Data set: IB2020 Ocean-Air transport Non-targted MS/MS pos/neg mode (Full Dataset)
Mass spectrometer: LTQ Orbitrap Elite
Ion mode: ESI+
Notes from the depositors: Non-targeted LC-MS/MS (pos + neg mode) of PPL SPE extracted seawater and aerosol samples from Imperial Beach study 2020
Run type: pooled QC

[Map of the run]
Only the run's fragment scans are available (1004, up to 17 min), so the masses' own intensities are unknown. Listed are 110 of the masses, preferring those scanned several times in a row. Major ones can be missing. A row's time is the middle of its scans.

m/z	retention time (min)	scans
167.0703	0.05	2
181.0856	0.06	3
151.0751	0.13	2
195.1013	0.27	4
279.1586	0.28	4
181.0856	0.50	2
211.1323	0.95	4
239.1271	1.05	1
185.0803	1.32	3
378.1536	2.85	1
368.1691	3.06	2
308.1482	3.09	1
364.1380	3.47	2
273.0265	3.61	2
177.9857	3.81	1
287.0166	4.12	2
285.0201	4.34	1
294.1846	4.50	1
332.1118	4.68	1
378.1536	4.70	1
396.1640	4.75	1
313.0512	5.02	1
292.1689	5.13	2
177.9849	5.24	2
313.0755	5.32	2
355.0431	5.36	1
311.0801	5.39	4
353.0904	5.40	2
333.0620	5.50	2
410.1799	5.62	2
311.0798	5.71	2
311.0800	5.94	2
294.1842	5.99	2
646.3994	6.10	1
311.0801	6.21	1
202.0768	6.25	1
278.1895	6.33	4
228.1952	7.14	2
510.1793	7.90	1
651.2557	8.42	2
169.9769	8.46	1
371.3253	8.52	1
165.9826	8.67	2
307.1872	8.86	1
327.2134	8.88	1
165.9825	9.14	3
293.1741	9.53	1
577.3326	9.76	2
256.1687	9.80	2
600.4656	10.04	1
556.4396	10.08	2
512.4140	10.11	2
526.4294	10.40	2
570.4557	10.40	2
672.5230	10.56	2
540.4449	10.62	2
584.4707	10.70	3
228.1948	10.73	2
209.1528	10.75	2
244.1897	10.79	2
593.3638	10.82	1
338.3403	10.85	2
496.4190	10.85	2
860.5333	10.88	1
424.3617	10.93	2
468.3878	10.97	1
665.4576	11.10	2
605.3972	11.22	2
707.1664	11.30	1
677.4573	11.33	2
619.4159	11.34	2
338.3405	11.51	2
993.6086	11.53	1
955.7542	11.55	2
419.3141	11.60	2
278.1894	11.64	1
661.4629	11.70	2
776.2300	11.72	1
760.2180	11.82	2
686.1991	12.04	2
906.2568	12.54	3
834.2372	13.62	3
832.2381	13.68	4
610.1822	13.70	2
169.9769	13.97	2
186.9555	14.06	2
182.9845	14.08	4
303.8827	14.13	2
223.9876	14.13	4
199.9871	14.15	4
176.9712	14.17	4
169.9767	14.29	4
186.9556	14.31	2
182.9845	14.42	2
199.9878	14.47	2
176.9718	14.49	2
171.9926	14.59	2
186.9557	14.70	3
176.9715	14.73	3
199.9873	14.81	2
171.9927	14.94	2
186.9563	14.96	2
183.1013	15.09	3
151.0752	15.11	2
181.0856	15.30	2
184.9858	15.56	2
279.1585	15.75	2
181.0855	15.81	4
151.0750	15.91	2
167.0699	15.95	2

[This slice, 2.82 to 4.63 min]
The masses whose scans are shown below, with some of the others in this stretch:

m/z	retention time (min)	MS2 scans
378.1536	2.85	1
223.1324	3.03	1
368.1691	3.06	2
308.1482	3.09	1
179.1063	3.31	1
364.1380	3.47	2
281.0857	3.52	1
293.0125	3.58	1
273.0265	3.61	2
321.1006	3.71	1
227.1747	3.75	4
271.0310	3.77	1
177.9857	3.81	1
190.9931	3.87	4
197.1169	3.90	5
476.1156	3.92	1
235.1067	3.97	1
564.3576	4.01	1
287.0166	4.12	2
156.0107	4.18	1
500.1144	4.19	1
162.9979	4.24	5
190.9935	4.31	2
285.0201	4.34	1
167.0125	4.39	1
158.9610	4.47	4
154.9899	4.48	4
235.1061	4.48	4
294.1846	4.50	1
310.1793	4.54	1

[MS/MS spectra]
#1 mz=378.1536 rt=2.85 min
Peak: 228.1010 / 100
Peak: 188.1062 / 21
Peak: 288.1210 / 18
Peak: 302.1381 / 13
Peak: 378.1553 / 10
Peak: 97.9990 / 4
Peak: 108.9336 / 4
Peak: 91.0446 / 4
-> Ranked ion formulas (unconfirmed): C19H24NO7+ 0.73. If right, neutral C19H20O7, [M+NH4]+. Under C19H24NO7+: fragment formulas: 302.1381 C17H20NO4+, 288.1210 C16H18NO4+, 228.1010 C14H14NO2+, 188.1062 C12H14NO+. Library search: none.

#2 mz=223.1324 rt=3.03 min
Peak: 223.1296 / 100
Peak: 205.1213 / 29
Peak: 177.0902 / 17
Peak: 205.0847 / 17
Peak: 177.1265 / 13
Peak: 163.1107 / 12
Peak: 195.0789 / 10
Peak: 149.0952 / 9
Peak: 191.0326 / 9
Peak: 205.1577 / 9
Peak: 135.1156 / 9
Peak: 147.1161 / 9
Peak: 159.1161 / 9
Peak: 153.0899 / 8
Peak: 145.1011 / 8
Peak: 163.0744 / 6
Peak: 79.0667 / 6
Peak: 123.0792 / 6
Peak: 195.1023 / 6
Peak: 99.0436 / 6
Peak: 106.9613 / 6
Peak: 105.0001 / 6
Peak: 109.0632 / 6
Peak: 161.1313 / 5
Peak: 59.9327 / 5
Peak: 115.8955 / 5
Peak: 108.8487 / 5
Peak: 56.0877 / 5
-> Losses from the precursor: H2O to 205.1213, CH2O2 to 177.1265, C2H6O to 177.0902, C2H4O2 to 163.1107. Low-mass fragments fit 161.1313 C12H17+, 159.1161 C12H15+, 147.1161 C11H15+, 145.1011 C11H13+. No confident formula. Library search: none.

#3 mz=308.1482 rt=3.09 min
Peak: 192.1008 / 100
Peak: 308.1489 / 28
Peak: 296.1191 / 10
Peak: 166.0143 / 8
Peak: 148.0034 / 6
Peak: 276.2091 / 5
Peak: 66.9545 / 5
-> Ranked ion formulas (unconfirmed): C16H22NO5+ 0.51. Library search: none.

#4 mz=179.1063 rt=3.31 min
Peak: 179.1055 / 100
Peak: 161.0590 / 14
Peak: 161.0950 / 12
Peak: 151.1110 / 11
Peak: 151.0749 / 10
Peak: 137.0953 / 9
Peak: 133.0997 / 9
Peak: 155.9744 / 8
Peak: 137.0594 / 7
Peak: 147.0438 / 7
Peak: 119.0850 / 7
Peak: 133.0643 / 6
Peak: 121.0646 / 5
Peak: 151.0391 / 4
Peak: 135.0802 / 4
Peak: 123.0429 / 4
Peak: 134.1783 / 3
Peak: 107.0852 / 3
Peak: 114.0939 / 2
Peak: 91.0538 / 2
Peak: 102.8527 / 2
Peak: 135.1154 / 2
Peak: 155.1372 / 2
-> Composition C11H15O2+; not identified further.
Peak formulas, by exact mass:
  179.1055 precursor
  161.0950 C11H13O+ loss of H2O
  151.1110 C10H15O+ loss of CO
  151.0749 C9H11O2+ loss of C2H4
  137.0953 C9H13O+ loss of C2H2O
  137.0594 C8H9O2+ loss of C3H6
  135.1154 C10H15+ loss of CO2
  135.0802 C9H11O+ loss of C2H4O
  133.0997 C10H13+ loss of CH2O2
  133.0643 C9H9O+ loss of C2H6O
  123.0429 C7H7O2+ loss of C4H8
  121.0646 C8H9O+ loss of C3H6O
  119.0850 C9H11+ loss of C2H4O2
  107.0852 C8H11+ loss of C3H4O2
  91.0538 C7H7+ loss of C4H8O2

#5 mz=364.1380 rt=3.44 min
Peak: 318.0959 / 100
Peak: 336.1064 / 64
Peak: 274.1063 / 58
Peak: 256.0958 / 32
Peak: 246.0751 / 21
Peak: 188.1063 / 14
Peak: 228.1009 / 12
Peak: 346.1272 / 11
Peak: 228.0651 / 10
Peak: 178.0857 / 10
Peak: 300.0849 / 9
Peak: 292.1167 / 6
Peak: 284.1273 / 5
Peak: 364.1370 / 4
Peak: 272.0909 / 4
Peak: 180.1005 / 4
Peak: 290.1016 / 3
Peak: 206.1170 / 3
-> C18H22NO7+; most likely C18H21NO7 as [M+H]+. No structure assigned.
Peak formulas, by exact mass:
  364.1370 precursor
  346.1272 C18H20NO6+ loss of H2O
  336.1064 C16H18NO7+ loss of C2H4
  318.0959 C16H16NO6+ loss of C2H6O
  300.0849 C16H14NO5+
  292.1167 C15H18NO5+ loss of C3H4O2
  284.1273 C17H18NO3+ loss of CH4O4
  274.1063 C15H16NO4+ loss of C3H6O3
  256.0958 C15H14NO3+
  246.0751 C13H12NO4+
  228.1009 C14H14NO2+
  228.0651 C13H10NO3+
  188.1063 C12H14NO+
  178.0857 C10H12NO2+

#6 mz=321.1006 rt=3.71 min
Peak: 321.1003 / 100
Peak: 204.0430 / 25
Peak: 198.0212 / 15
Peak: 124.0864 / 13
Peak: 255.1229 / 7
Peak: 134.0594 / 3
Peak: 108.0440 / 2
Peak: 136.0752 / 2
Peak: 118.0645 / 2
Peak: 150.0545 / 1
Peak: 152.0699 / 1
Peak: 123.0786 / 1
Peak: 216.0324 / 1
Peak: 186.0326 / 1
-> Level 2: N4-Acetylsulfamethazine | C14H16N4O3S | [M+H]+ | CC(O)=Nc1ccc(S(=O)(=O)Nc2nc(C)cc(C)n2)cc1.
Peak formulas, by exact mass:
  321.1003 precursor
  255.1229 C14H15N4O+ loss of H2O2S
  204.0430 C6H10N3O3S+
  198.0212 C8H8NO3S+ (*S(=O)(=O)c1ccc(N=C(C)O)cc1)
  186.0326 C6H8N3O2S+ (*S(=O)(=O)Nc1nc(C)cc(C)n1)
  150.0545 C8H8NO2+
  136.0752 C8H10NO+ (*c1ccc(N=C(C)O)cc1)
  134.0594 C8H8NO+ (*c1ccc(N=C(C)O)cc1)
  124.0864 C6H10N3+ (*Nc1nc(C)cc(C)n1)
  118.0645 C8H8N+

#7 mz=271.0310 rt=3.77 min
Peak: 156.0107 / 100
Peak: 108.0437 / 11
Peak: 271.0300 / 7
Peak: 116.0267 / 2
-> C9H10N4O2S2, seen as [M+H]+; assigned to sulfamethizole, Cc1nnc(NS(=O)(=O)c2ccc(N)cc2)s1. Likely class: Benzene and substituted derivatives.
Chance of each structure for C9H10N4O2S2 [M+H]+:
  sulfamethizole, Cc1nnc(NS(=O)(=O)c2ccc(N)cc2)s1: 93%
  something else: 7%
Peak formulas, by exact mass:
  271.0300 precursor
  156.0107 C6H6NO2S+ (*S(=O)(=O)c1ccc(N)cc1)
  108.0437 C6H6NO+

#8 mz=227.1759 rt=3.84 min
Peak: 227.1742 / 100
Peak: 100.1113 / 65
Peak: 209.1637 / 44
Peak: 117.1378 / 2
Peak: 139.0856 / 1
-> [M+H]+ of C12H22N2O2; best candidate, uncertain: 1,8-diazacyclotetradecane-2,7-dione, O=C1CCCCC(=O)NCCCCCCN1.
Chance of each structure for C12H22N2O2 [M+H]+:
  1,8-diazacyclotetradecane-2,7-dione, O=C1CCCCC(=O)NCCCCCCN1: 65%
  something else: 35%
Peak formulas, by exact mass:
  227.1742 precursor
  209.1637 C12H21N2O+ loss of H2O
  100.1113 C6H14N+

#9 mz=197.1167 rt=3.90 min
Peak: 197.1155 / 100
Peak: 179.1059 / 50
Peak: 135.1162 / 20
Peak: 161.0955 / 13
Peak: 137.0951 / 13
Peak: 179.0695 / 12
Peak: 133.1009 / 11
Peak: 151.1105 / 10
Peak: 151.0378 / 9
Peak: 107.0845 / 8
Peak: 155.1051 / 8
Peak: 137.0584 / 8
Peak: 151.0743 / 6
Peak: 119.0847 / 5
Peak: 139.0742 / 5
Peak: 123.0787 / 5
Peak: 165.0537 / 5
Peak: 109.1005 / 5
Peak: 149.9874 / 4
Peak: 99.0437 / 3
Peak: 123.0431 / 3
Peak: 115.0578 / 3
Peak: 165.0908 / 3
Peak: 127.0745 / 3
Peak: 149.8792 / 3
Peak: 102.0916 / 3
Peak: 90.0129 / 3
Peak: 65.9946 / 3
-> Tentative: Loliolide (C11H16O3, [M+H]+), CC1(C)CC(O)CC2(C)OC(=O)C=C12, or a close isomer.
Peak formulas, by exact mass:
  197.1155 precursor
  179.1059 C11H15O2+ loss of H2O
  161.0955 C11H13O+ loss of 2 H2O
  151.1105 C10H15O+ loss of CH2O2
  151.0743 C9H11O2+ loss of C2H6O
  137.0951 C9H13O+ loss of C2H4O2
  137.0584 C8H9O2+ loss of C3H8O
  135.1162 C10H15+ loss of CH2O3
  133.1009 C10H13+ loss of CH2O2 + H2O
  123.0787 C8H11O+ loss of C3H6O2
  123.0431 C7H7O2+ loss of C4H10O
  119.0847 C9H11+ loss of C2H6O3
  109.1005 C8H13+ loss of C3H4O3
  107.0845 C8H11+ loss of C3H6O3
  99.0437 C5H7O2+ loss of C6H10O

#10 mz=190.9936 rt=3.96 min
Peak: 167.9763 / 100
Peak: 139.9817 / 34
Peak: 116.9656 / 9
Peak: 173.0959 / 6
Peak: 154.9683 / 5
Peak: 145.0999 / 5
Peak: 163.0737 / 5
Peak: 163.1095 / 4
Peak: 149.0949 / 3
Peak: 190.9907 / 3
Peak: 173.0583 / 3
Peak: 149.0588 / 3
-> Reads as inorganic or metal-containing ion.

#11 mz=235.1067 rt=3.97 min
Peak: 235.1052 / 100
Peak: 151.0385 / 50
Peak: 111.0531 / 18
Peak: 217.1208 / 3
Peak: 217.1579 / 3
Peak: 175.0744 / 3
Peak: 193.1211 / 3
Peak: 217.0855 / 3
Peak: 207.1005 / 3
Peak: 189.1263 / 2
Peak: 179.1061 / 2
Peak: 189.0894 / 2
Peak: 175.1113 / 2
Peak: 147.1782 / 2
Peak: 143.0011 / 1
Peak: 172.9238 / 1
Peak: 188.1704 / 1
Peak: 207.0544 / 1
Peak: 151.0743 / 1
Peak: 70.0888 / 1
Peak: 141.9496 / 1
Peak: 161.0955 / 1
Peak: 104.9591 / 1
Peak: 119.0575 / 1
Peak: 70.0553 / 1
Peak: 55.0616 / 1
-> Ion formula probably C12H15N2O3+. A better scan would help confirm this.
Peak formulas, by exact mass:
  235.1052 precursor
  179.1061 C11H15O2+ loss of CN2O
  175.0744 C11H11O2+ loss of CH4N2O
  151.0385 C8H7O3+ loss of C4H8N2

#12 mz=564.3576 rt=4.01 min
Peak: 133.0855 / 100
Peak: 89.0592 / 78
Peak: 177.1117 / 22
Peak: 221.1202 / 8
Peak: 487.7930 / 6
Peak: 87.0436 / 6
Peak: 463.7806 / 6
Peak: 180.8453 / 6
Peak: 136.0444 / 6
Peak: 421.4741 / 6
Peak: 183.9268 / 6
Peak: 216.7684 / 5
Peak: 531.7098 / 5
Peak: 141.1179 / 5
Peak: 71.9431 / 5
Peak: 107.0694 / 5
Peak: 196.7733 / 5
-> C24H50O13, seen as [M+NH4]+; assigned to dodecaethylene glycol, OCCOCCOCCOCCOCCOCCOCCOCCOCCOCCOCCOCCO. Likely class: Organooxygen compounds.
Chance of each structure for C24H50O13 [M+NH4]+:
  dodecaethylene glycol, OCCOCCOCCOCCOCCOCCOCCOCCOCCOCCOCCOCCO: 93%
  something else: 7%
Peak formulas, by exact mass:
  177.1117 C8H17O4+ (*CCOCCOCCOCCO)
  133.0855 C6H13O3+ (*CCOCCOCCO)
  107.0694 C4H11O3+ (*OCCOCCO)
  89.0592 C4H9O2+ (*CCOCCO)
  87.0436 C4H7O2+

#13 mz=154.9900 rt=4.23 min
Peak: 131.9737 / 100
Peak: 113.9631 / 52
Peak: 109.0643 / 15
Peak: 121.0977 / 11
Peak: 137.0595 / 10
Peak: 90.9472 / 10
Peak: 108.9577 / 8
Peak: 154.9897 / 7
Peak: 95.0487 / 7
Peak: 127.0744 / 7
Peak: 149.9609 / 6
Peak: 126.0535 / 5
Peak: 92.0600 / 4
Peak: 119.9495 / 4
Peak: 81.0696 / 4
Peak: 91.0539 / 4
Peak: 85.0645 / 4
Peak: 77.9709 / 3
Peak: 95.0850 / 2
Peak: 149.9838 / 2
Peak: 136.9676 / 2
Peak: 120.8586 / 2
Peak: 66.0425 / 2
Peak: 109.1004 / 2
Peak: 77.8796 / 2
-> Likely iron adduct ion: FeC4H7N2O+.

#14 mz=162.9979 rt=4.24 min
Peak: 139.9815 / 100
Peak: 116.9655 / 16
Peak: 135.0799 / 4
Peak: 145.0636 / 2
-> Reads as inorganic or metal-containing ion.

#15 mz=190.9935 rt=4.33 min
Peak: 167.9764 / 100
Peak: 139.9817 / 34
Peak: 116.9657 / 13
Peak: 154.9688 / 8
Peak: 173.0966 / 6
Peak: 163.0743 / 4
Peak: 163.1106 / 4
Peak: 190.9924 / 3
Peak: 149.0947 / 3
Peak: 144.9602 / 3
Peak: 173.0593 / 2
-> Reads as inorganic or metal-containing ion.

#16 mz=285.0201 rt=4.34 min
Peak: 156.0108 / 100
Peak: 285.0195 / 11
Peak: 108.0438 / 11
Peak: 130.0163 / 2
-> Likely Sulfachloropyridazine, Nc1ccc(S(=O)(=O)Nc2ccc(Cl)nn2)cc1 (C10H9ClN4O2S, [M+H]+). Likely class: Benzene and substituted derivatives.
Chance of each structure for C10H9ClN4O2S [M+H]+:
  Sulfachloropyridazine, Nc1ccc(S(=O)(=O)Nc2ccc(Cl)nn2)cc1: 89%
  Sulfaclozine, Nc1ccc(S(=O)(=O)Nc2cncc(Cl)n2)cc1: 4%
  something else: 7%
Peak formulas, by exact mass:
  285.0195 precursor
  156.0108 C6H6NO2S+ (*S(=O)(=O)c1ccc(N)cc1)
  108.0438 C6H6NO+

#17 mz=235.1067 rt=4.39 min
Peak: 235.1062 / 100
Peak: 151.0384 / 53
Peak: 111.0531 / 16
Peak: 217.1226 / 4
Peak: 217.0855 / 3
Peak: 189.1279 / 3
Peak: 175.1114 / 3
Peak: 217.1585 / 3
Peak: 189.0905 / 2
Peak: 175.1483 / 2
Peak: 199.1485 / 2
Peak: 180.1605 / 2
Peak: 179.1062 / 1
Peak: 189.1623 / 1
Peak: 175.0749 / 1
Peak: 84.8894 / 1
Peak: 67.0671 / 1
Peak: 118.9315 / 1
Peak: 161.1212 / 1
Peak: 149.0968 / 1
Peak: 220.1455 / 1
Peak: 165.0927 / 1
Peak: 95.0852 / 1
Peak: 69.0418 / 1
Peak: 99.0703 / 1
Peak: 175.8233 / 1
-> C12H15N2O3+; most likely C12H14N2O3 as [M+H]+. No structure assigned. A better scan would help confirm this.
Peak formulas, by exact mass:
  235.1062 precursor
  151.0384 C8H7O3+ loss of C4H8N2

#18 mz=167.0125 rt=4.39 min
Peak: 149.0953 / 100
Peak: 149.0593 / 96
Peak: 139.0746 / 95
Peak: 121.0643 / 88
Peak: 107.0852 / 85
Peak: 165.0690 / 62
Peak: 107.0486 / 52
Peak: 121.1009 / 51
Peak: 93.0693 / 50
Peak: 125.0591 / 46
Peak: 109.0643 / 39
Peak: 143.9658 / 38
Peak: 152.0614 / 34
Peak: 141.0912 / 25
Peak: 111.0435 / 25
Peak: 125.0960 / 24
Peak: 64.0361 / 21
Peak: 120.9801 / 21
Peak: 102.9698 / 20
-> Reads as inorganic or metal-containing ion. A better scan would help confirm this.

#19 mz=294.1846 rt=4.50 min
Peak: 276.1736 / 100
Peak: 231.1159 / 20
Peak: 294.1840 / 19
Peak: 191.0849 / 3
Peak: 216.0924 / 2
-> C20H24NO+; most likely C20H23NO as [M+H]+. No structure assigned. Likely class: Dibenzocycloheptenes.
Chance of each structure for C20H23NO [M+H]+:
  E-10-Hydroxyamitriptyline, CN(C)CCC=C1c2ccccc2CC(O)c2ccccc21: 49%
  CN(C)CCCC1(O)c2ccccc2C=Cc2ccccc21: 15%
  CN(C)CCCC1(O)C=c2ccccc2=Cc2ccccc21: 10%
  something else: 26%
Peak formulas, by exact mass:
  294.1840 precursor
  276.1736 C20H22N+ loss of H2O
  231.1159 C18H15+

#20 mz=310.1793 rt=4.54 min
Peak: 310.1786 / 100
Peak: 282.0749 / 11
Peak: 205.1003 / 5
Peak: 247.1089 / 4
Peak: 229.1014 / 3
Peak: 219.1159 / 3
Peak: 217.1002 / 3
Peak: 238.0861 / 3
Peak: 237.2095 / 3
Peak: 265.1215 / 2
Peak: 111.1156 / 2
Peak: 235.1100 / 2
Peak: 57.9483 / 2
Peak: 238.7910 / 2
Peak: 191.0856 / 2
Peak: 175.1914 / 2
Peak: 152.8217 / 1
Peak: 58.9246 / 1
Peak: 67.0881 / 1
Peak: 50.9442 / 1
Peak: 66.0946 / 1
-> Ion formula probably C20H24NO2+.
Peak formulas, by exact mass:
  310.1786 precursor
  265.1215 C18H17O2+ loss of C2H7N
  247.1089 C18H15O+
  238.0861 C15H12NO2+ loss of C5H12
  235.1100 C17H15O+ loss of C3H9NO
  229.1014 C18H13+
  219.1159 C17H15+ loss of C3H9NO2
  217.1002 C17H13+
  205.1003 C16H13+
  191.0856 C15H11+
  111.1156 C8H15+

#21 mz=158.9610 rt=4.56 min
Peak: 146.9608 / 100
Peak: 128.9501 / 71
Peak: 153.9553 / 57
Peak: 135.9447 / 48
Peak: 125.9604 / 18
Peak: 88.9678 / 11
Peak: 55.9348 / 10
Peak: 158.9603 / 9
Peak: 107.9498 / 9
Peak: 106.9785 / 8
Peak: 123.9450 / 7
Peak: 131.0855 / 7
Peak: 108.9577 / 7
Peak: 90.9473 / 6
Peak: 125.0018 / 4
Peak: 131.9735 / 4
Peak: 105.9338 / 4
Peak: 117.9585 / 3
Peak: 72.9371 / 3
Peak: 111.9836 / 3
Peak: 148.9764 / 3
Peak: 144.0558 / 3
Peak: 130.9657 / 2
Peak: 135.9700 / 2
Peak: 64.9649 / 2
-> Reads as inorganic or metal-containing ion.

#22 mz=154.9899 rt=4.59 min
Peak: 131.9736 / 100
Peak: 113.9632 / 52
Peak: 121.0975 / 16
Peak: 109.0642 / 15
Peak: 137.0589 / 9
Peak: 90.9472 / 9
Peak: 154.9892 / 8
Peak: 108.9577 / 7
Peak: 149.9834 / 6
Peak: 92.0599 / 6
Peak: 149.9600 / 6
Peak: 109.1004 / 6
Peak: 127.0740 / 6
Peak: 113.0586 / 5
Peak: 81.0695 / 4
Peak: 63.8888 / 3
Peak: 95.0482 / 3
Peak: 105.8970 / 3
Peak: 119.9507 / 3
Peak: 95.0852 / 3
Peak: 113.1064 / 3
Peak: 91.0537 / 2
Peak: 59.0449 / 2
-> Likely iron adduct ion: FeC4H7N2O+.

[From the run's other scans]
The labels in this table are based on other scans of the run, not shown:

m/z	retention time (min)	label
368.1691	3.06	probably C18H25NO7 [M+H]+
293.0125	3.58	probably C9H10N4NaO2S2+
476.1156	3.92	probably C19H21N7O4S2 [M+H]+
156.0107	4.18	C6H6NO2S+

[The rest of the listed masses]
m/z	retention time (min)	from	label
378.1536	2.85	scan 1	not assigned
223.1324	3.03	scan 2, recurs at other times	not assigned (perhaps background, or a peak's tail)
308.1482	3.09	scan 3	not assigned
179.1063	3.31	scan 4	C11H15O2+
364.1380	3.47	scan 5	probably C18H21NO7 [M+H]+
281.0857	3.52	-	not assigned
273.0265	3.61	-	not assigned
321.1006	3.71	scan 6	putatively N4-Acetylsulfamethazine, C14H16N4O3S [M+H]+
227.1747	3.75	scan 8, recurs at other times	tentatively 1,8-diazacyclotetradecane-2,7-dione, C12H22N2O2 [M+H]+, usually a lab contaminant (perhaps background, or a peak's tail)
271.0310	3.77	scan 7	sulfamethizole, C9H10N4O2S2 [M+H]+, often an added standard
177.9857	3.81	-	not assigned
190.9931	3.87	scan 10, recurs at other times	probably an inorganic or metal-containing ion (perhaps background, or a peak's tail)
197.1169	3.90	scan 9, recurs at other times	tentatively Loliolide or an isomer, C11H16O3 [M+H]+ (perhaps background, or a peak's tail)
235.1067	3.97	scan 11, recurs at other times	tentatively C12H15N2O3+ (perhaps background, or a peak's tail)
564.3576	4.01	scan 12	dodecaethylene glycol, C24H50O13 [M+NH4]+, usually a lab contaminant
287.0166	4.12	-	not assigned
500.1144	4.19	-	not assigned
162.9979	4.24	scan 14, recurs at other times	probably an inorganic or metal-containing ion (perhaps background, or a peak's tail)
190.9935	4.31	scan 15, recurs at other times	probably an inorganic or metal-containing ion (perhaps background, or a peak's tail)
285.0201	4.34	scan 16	likely Sulfachloropyridazine, C10H9ClN4O2S [M+H]+, often an added standard
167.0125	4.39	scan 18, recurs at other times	probably an inorganic or metal-containing ion (perhaps background, or a peak's tail)
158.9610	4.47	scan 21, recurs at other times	probably an inorganic or metal-containing ion (perhaps background, or a peak's tail)
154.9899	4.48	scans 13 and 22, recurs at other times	probably an iron adduct ion (perhaps background, or a peak's tail)
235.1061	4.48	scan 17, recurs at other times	probably C12H14N2O3 [M+H]+ (perhaps background, or a peak's tail)
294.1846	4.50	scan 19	probably C20H23NO [M+H]+
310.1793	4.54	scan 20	tentatively C20H24NO2+